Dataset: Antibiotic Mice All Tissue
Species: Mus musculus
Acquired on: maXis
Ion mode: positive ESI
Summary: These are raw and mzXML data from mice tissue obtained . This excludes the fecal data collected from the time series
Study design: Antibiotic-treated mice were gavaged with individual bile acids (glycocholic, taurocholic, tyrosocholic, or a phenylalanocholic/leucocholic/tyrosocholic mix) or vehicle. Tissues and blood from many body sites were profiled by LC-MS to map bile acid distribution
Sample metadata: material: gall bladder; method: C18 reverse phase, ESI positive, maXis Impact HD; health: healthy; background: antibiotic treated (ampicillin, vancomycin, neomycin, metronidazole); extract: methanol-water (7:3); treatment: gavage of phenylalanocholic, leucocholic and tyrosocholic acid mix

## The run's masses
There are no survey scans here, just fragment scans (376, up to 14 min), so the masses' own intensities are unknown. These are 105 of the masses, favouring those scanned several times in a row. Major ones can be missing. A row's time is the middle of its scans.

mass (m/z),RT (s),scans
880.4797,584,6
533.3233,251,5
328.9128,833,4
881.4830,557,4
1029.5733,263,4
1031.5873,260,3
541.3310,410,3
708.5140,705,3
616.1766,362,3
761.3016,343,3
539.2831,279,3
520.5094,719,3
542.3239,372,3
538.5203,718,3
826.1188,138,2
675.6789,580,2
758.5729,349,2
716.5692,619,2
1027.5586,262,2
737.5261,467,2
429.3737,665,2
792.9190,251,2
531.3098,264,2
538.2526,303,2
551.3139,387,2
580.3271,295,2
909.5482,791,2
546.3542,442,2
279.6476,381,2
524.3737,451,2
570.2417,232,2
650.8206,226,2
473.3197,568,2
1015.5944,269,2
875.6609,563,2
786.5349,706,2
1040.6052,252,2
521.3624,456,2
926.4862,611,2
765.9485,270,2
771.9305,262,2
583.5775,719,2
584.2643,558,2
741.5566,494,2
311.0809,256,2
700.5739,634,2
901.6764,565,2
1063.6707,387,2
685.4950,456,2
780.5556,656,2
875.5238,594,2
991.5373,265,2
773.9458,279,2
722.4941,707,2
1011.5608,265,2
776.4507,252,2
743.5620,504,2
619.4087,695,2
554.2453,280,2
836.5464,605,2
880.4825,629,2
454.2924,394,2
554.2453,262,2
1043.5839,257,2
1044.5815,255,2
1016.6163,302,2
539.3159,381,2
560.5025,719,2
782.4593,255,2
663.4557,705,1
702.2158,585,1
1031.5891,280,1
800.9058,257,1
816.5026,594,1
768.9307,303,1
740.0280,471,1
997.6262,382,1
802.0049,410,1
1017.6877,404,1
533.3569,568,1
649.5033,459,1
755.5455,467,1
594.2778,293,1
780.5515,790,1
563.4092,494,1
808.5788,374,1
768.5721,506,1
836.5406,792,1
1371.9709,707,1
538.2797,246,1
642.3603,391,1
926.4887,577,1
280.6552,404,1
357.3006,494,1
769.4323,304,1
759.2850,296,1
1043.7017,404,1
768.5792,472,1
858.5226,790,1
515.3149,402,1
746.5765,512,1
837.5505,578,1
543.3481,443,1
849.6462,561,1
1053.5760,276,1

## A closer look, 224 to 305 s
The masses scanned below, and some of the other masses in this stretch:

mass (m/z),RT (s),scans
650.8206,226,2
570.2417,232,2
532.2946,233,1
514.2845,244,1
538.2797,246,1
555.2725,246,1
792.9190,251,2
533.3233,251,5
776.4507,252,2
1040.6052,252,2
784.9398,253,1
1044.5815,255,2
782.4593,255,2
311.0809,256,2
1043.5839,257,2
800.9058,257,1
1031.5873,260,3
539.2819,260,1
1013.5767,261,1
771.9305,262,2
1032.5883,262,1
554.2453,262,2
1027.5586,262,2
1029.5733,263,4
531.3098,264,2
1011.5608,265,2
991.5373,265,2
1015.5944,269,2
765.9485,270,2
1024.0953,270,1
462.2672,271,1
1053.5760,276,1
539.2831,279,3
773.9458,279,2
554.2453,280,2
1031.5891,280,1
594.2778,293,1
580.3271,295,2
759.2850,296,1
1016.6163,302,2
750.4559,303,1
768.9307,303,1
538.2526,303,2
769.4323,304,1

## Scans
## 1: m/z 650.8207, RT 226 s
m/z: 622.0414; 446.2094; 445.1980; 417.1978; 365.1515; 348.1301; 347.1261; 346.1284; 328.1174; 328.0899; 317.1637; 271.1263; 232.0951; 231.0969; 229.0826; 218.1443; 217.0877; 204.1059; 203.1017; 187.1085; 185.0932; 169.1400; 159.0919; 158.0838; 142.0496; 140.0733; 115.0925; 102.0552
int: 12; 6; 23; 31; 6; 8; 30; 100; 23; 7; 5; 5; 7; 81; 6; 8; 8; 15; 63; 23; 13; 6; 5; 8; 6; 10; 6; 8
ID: Fragments with one fitting formula: 142.0496 C6H8NO3+, 102.0552 C4H8NO2+.

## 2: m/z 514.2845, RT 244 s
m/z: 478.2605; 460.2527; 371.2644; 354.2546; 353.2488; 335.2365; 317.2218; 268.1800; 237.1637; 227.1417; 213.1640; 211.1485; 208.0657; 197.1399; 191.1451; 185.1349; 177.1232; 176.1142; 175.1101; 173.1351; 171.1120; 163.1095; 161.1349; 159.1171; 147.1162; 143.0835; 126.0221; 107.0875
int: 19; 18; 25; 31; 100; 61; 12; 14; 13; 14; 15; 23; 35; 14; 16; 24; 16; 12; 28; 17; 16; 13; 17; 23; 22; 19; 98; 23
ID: Composition C26H44NO7S+; not identified further. Likely class: Steroids and steroid derivatives.
Candidates for C26H43NO7S [M+H]+, with the chance of each: 7-oxo-taurodeoxycholate, CC(CCC(=O)NCCS(=O)(=O)O)C1CCC2C3C(=O)CC4CC(O)CCC4(C)C3CC(O)C12C 0.04 | CC(CCC(=O)NCCS(=O)(=O)O)C1CCC2(O)C3C(=O)CC4CC(O)CCC4(C)C3CCC12C (in silico) 0.03 | CC(CCC(=O)NCCS(=O)(=O)O)C1CCC2C3C(O)C(O)C4CC(=O)CCC4(C)C3CCC12C (in silico) 0.03 | other 0.90
Fragment ions: 478.2605 = C26H40NO5S+ | 353.2488 = C21H37O2S+ | 335.2365 = C24H31O+ | 237.1637 = C18H21+ | 227.1417 = C16H19O+ | 213.1640 = C16H21+ | 211.1485 = C16H19+ | 191.1451 = C10H23OS+ | 185.1349 = C11H21S+ | 173.1351 = C10H21S+ | 161.1349 = C9H21S+ | 159.1171 = C12H15+ | 147.1162 = C11H15+ | 126.0221 = C2H8NO3S+

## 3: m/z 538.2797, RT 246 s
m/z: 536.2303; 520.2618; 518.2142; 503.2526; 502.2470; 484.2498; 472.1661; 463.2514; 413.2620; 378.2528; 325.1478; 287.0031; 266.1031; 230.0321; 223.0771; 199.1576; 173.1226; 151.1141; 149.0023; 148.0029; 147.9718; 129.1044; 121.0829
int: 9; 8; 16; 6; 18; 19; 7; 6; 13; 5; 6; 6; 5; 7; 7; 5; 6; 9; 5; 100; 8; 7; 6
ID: Composition C26H45NNaO7S+; not identified further. Likely class: Steroids and steroid derivatives.
Fragment ions: 463.2514 = C26H39O5S+ | 230.0321 = C5H12NO7S+ | 223.0771 = C12H15O2S+ | 149.0023 = C6H6NaOS+

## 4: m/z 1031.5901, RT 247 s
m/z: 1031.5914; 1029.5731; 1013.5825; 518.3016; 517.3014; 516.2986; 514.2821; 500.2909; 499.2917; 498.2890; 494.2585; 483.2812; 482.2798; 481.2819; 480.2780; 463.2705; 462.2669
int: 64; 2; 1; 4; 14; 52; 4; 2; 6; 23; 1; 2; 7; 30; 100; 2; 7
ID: Composition C52H91N2O14S2+; not identified further. Likely class: Steroids and steroid derivatives.

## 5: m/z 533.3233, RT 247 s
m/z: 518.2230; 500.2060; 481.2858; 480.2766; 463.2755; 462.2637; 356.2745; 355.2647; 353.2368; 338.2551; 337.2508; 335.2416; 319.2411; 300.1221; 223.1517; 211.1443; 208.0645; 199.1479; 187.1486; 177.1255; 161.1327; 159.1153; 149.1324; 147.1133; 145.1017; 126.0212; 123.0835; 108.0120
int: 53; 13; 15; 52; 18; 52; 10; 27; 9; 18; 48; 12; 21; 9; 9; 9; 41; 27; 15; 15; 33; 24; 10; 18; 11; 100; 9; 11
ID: [M+NH4]+ of C26H45NO7S; probably taurohyocholic acid, CC(CCC(=O)NCCS(=O)(=O)O)C1CCC2C3C(O)C(O)C4CC(O)CCC4(C)C3CCC12C or a near isomer. Likely class: Steroids and steroid derivatives.
Candidates for C26H45NO7S [M+NH4]+, with the chance of each: taurohyocholic acid, CC(CCC(=O)NCCS(=O)(=O)O)C1CCC2C3C(O)C(O)C4CC(O)CCC4(C)C3CCC12C 0.17 | CC(CCC(=O)NCCS(=O)(=O)O)C1CCC2C3(O)CCC4CC(O)CCC4(C)C3CC(O)C12C 0.06 | other 0.77
Fragment ions: 481.2858 = C26H43NO5S+• | 480.2766 = C26H42NO5S+ | 463.2755 = C26H41NO4S+• | 355.2647 = C21H39O2S+ | 335.2416 = C17H35O6+ | 223.1517 = C14H23S+ | 211.1443 = C11H19N2O2+ | 199.1479 = C15H19+ | 161.1327 = C12H17+ | 149.1324 = C11H17+ | 147.1133 = C6H15N2O2+ | 145.1017 = C11H13+ | 126.0212 = C2H8NO3S+ | 108.0120 = C2H6NO2S+

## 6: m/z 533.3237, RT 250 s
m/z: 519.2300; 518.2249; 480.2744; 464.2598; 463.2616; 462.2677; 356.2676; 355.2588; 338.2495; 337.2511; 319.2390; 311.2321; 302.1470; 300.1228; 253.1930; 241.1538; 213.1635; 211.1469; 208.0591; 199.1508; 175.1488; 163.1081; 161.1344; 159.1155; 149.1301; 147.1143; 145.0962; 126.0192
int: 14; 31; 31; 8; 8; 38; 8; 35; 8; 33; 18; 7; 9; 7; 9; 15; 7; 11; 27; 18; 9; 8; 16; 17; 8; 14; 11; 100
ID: Composition C26H49N2O7S+; not identified further. Likely class: Steroids and steroid derivatives.
Fragment ions: 480.2744 = C26H42NO5S+ | 463.2616 = C25H39N2O4S+ | 462.2677 = C26H40NO4S+ | 355.2588 = C19H35N2O4+ | 338.2495 = C20H36NOS+ | 319.2390 = C16H35N2O2S+ | 311.2321 = C17H31N2O3+ | 241.1538 = C12H21N2O3+ | 213.1635 = C16H21+ | 211.1469 = C16H19+ | 208.0591 = C10H10NO4+ | 199.1508 = C12H23S+ | 163.1081 = C6H15N2O3+ | 161.1344 = C9H21S+ | 159.1155 = C12H15+ | 145.0962 = C6H13N2O2+

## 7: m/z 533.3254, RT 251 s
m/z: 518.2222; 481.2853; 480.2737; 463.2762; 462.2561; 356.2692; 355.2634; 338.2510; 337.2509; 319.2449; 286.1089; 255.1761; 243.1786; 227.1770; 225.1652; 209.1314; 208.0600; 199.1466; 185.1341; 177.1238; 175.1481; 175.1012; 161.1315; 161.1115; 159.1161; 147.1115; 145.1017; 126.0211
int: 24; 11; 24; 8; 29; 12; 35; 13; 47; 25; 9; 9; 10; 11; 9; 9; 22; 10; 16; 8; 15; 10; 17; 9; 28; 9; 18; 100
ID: C26H49N2O7S+; most likely C26H45NO7S as [M+NH4]+. No structure assigned. Likely class: Steroids and steroid derivatives.
Candidates for C26H45NO7S [M+NH4]+, with the chance of each: taurohyocholic acid, CC(CCC(=O)NCCS(=O)(=O)O)C1CCC2C3C(O)C(O)C4CC(O)CCC4(C)C3CCC12C 0.07 | CC(CCC(=O)NCCS(=O)(=O)O)C1CCC2C3(O)CCC4CC(O)CCC4(C)C3CC(O)C12C 0.06 | other 0.87
Fragment ions: 481.2853 = C26H43NO5S+• | 355.2634 = C24H35O2+ | 319.2449 = C21H35S+ | 286.1089 = C13H20NO4S+ | 255.1761 = C15H27OS+ | 208.0600 = C10H10NO4+ | 199.1466 = C15H19+ | 177.1238 = C7H17N2O3+ | 175.1481 = C13H19+ | 161.1315 = C12H17+ | 159.1161 = C12H15+ | 147.1115 = C6H15N2O2+ | 145.1017 = C11H13+ | 126.0211 = C2H8NO3S+

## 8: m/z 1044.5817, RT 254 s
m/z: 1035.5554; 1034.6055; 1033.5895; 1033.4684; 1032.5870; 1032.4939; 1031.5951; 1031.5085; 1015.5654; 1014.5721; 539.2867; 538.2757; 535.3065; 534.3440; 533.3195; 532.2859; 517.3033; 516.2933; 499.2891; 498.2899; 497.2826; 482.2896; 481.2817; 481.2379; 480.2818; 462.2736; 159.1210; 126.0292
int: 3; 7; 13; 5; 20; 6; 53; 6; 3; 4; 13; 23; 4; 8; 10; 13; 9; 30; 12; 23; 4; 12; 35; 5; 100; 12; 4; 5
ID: Composition C52H90N3O14S2+; not identified further. Likely class: Steroids and steroid derivatives. This ion alone may not settle the call.
Fragment ions: 462.2736 = C28H36N3O3+ | 126.0292 = C4H4N3O2+

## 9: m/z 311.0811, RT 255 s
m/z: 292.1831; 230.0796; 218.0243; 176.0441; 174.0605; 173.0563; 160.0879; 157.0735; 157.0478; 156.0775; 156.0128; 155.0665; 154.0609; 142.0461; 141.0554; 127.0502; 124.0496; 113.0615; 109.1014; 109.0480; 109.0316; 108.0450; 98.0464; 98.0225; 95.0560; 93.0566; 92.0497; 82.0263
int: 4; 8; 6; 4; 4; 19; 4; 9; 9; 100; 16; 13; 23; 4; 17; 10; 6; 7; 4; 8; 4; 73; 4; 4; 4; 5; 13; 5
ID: [M+H]+ of C12H14N4O4S, probably Sulfadimethoxine, COc1cc(NS(=O)(=O)c2ccc(N)cc2)nc(OC)n1. Likely class: Benzene and substituted derivatives.
Candidates for C12H14N4O4S [M+H]+, with the chance of each: Sulfadimethoxine, COc1cc(NS(=O)(=O)c2ccc(N)cc2)nc(OC)n1 0.77 | Sulfadoxine, COc1ncnc(NS(=O)(=O)c2ccc(N)cc2)c1OC 0.08 | sulphamoprine, COc1cc(OC)nc(NS(=O)(=O)c2ccc(N)cc2)n1 0.07 | other 0.08
Fragment ions: 176.0441 = C8H6N3O2+ | 154.0609 = C6H8N3O2+ | 127.0502 = C5H7N2O2+ | 124.0496 = C5H6N3O+ | 109.0316 = C3H9O2S+ | 108.0450 = C6H6NO+ | 92.0497 = C6H6N+

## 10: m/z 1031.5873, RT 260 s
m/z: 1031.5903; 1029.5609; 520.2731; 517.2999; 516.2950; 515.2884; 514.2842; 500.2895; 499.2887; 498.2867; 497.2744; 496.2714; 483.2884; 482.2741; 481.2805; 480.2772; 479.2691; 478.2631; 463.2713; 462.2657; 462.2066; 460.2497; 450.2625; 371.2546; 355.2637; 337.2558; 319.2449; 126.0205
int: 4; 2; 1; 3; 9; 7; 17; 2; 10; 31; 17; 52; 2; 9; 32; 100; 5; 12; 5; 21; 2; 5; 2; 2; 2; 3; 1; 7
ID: Composition C52H91N2O14S2+; not identified further. Likely class: Steroids and steroid derivatives.
Fragment ions: 1031.5903 = precursor | 462.2657 = C26H40NO4S+ | 460.2497 = C26H38NO4S+

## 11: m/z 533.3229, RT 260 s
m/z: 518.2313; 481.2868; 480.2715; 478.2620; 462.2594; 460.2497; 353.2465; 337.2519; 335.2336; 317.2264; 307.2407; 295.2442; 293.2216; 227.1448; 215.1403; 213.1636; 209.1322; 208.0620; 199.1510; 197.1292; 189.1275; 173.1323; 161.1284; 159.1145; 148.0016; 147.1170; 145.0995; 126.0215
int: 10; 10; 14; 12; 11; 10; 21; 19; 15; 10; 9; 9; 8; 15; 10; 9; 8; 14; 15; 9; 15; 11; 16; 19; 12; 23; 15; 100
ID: C26H49N2O7S+; most likely C26H45NO7S as [M+NH4]+. No structure assigned. Likely class: Steroids and steroid derivatives. A better scan would help confirm this.
Candidates for C26H45NO7S [M+NH4]+, with the chance of each: taurohyocholic acid, CC(CCC(=O)NCCS(=O)(=O)O)C1CCC2C3C(O)C(O)C4CC(O)CCC4(C)C3CCC12C 0.24 | CC(CCC(=O)NCCS(=O)(=O)O)C1CCC2C3(O)CCC4CC(O)CCC4(C)C3CC(O)C12C 0.05 | CC(CCC(=O)NCCS(=O)(=O)O)C1CCC2(O)C3C(O)CC4CC(O)CCC4(C)C3CCC12C 0.04 | other 0.67
Fragment ions: 335.2336 = C19H31N2O3+ | 317.2264 = C16H33N2O2S+ | 295.2442 = C19H35S+ | 293.2216 = C17H29N2O2+ | 227.1448 = C13H23OS+ | 213.1636 = C16H21+ | 208.0620 = C13H8N2O+• | 199.1510 = C12H23S+ | 189.1275 = C13H17O+ | 173.1323 = C13H17+ | 161.1284 = C7H17N2O2+ | 147.1170 = C11H15+ | 126.0215 = C2H8NO3S+

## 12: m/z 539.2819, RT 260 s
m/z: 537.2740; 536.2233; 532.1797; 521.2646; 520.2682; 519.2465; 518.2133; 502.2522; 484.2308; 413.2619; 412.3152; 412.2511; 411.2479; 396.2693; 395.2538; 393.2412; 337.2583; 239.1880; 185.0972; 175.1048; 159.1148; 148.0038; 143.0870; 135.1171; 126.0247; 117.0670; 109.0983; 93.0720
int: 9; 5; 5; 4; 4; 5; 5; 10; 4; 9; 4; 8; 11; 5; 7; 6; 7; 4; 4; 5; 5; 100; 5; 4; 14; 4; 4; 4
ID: [M+Na]+ of C26H45NO7S; a weak lead is Taurocholic acid, CC(CCC(=O)NCCS(=O)(=O)O)C1CCC2C3C(O)CC4CC(O)CCC4(C)C3CC(O)C12C or something close to it. The selected precursor is its M+1 isotope peak.

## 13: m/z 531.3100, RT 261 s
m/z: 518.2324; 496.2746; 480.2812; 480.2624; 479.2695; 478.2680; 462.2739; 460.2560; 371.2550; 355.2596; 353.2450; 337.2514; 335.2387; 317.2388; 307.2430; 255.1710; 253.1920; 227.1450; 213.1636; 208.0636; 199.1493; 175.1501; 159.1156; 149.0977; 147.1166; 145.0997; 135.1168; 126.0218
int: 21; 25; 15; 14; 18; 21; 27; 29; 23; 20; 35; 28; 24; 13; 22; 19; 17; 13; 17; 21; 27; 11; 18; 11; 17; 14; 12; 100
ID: Ion formula probably C26H47N2O7S+. Likely class: Steroids and steroid derivatives.
Candidates for C26H43NO7S [M+NH4]+, with the chance of each: CC(CCC(=O)NCCS(=O)(=O)O)C1CCC2C3C(=O)C(O)C4CC(O)CCC4(C)C3CCC12C (in silico) 0.14 | other 0.86
Fragment ions: 480.2624 = C25H40N2O5S+• | 479.2695 = C26H41NO5S+• | 355.2596 = C19H35N2O4+ | 335.2387 = C21H35OS+ | 307.2430 = C20H35S+ | 227.1450 = C13H23OS+ | 213.1636 = C16H21+ | 208.0636 = C7H14NO4S+ | 175.1501 = C10H23S+ | 159.1156 = C12H15+ | 147.1166 = C11H15+ | 135.1168 = C10H15+ | 126.0218 = C2H8NO3S+

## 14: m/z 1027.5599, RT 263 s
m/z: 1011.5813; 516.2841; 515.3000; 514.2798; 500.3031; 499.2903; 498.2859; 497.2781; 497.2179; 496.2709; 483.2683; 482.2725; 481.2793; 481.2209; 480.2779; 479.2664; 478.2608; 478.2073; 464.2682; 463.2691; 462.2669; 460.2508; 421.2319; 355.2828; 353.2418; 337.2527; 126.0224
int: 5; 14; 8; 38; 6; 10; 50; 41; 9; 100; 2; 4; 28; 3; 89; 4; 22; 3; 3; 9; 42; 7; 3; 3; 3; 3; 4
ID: Ion formula probably C52H87N2O14S2+. This ion alone may not settle the call.
Fragment ions: 516.2841 = C22H46NO10S+ | 478.2608 = C26H40NO5S+

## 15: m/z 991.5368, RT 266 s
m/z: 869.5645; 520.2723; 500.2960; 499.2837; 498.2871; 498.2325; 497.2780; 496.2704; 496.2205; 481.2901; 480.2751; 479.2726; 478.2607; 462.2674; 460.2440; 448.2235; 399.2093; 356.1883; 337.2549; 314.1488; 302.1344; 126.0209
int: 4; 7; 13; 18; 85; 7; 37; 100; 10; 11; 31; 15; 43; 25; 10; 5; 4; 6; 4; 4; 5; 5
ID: Ion formula probably C52H83N2O12S2+. Likely class: Steroids and steroid derivatives. This ion alone may not settle the call.
Fragment ions: 500.2960 = C33H42NOS+ | 496.2205 = C21H38NO10S+ | 478.2607 = C26H40NO5S+ | 356.1883 = C18H30NO4S+ | 337.2549 = C21H37OS+

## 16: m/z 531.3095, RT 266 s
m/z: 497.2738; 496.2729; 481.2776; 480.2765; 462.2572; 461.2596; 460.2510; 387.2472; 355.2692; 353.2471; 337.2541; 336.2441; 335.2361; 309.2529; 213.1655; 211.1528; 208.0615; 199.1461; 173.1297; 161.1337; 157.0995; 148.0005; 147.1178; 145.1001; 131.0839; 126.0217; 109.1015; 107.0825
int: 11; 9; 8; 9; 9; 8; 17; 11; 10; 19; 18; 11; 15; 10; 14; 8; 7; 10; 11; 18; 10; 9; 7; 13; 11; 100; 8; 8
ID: C26H47N2O7S+; most likely C26H43NO7S as [M+NH4]+. No structure assigned. Likely class: Steroids and steroid derivatives.
Candidates for C26H43NO7S [M+NH4]+, with the chance of each: 7-oxo-taurodeoxycholate, CC(CCC(=O)NCCS(=O)(=O)O)C1CCC2C3C(=O)CC4CC(O)CCC4(C)C3CC(O)C12C 0.20 | CC(CCC(=O)NCCS(=O)(=O)O)C1CCC2C3C(O)C(=O)C4CC(O)CCC4(C)C3CCC12C (in silico) 0.12 | other 0.68
Fragment ions: 496.2729 = C26H42NO6S+ | 460.2510 = C26H38NO4S+ | 337.2541 = C21H37OS+ | 309.2529 = C18H33N2O2+ | 213.1655 = C13H25S+ | 145.1001 = C11H13+ | 126.0217 = C2H8NO3S+ | 109.1015 = C8H13+

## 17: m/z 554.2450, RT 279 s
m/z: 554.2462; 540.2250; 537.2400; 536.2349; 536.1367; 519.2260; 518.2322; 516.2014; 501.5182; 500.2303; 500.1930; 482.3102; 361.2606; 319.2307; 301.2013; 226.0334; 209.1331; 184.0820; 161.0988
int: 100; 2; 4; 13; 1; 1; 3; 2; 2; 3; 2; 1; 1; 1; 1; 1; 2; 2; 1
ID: Neutral losses: H2O to 536.2349. Formula candidates: C31H35F3N3OS+ 0.42.

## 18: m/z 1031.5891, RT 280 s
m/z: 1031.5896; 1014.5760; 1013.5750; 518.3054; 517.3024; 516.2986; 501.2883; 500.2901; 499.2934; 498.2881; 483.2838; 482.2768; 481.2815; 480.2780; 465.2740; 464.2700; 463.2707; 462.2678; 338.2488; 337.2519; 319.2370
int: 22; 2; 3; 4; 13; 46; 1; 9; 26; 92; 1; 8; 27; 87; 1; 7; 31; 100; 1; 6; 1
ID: Composition C52H91N2O14S2+; not identified further. Likely class: Steroids and steroid derivatives.
Fragment ions: 1031.5896 = precursor | 482.2768 = C22H44NO8S+

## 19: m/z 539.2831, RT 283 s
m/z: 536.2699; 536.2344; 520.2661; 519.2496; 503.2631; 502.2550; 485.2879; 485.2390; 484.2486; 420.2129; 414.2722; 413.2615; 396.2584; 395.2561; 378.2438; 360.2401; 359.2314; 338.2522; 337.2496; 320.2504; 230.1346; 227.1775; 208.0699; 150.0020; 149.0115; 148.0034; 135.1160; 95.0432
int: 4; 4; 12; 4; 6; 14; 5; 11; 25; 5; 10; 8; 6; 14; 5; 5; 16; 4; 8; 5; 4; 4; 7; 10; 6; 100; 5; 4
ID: Ion formula probably C26H45NNaO7S+. The selected precursor is its M+1 isotope peak.

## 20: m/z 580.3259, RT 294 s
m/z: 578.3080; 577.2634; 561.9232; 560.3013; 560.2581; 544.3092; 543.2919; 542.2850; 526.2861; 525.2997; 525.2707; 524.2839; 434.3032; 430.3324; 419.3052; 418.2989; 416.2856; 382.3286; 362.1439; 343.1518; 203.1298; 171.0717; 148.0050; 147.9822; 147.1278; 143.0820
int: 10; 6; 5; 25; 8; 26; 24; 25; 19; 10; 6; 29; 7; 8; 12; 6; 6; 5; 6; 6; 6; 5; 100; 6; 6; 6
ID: C29H51NNaO7S+; most likely C29H51NO7S as [M+Na]+. No structure assigned.

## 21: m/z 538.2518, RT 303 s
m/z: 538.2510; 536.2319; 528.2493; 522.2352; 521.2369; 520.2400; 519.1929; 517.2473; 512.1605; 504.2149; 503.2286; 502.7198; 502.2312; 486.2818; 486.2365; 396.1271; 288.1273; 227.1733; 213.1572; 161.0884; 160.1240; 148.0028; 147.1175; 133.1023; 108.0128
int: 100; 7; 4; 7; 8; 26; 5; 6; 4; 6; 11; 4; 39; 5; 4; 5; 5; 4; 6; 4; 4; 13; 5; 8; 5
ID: Neutral losses: H2O to 520.2400, 2 H2O to 502.2312. Formula candidates: C27H35F3N3O5+ 0.11.

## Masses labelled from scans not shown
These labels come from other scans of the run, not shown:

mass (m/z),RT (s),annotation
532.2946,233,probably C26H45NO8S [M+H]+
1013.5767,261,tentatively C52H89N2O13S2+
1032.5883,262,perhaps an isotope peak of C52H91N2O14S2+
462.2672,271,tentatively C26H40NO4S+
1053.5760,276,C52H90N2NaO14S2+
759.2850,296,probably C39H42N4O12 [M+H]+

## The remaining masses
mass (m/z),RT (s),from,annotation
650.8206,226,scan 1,unlabelled
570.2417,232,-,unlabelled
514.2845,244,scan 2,C26H44NO7S+
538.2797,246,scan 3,C26H45NNaO7S+
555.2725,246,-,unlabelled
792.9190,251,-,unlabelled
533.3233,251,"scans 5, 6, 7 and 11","likely taurohyocholic acid or an isomer, C26H45NO7S [M+NH4]+"
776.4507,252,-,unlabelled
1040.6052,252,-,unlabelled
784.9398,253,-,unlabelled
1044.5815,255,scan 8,probably C52H90N3O14S2+
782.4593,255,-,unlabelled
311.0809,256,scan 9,"likely Sulfadimethoxine, C12H14N4O4S [M+H]+, often an added standard"
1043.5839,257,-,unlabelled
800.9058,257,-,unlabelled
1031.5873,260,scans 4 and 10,C52H91N2O14S2+
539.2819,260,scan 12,perhaps an isotope peak of C26H45NNaO7S+
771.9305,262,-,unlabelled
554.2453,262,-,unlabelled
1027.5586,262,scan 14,tentatively C52H87N2O14S2+
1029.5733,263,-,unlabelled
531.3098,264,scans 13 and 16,probably C26H43NO7S [M+NH4]+
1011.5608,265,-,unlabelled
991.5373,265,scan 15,tentatively C52H83N2O12S2+
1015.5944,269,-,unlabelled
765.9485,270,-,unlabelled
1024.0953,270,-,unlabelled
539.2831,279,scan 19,perhaps an isotope peak of C26H45NNaO7S+
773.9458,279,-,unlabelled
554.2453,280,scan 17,unlabelled
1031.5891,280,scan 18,C52H91N2O14S2+
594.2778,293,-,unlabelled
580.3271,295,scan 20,probably C29H51NO7S [M+Na]+
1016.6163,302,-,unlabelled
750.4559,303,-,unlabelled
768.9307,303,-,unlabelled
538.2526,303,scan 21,unlabelled
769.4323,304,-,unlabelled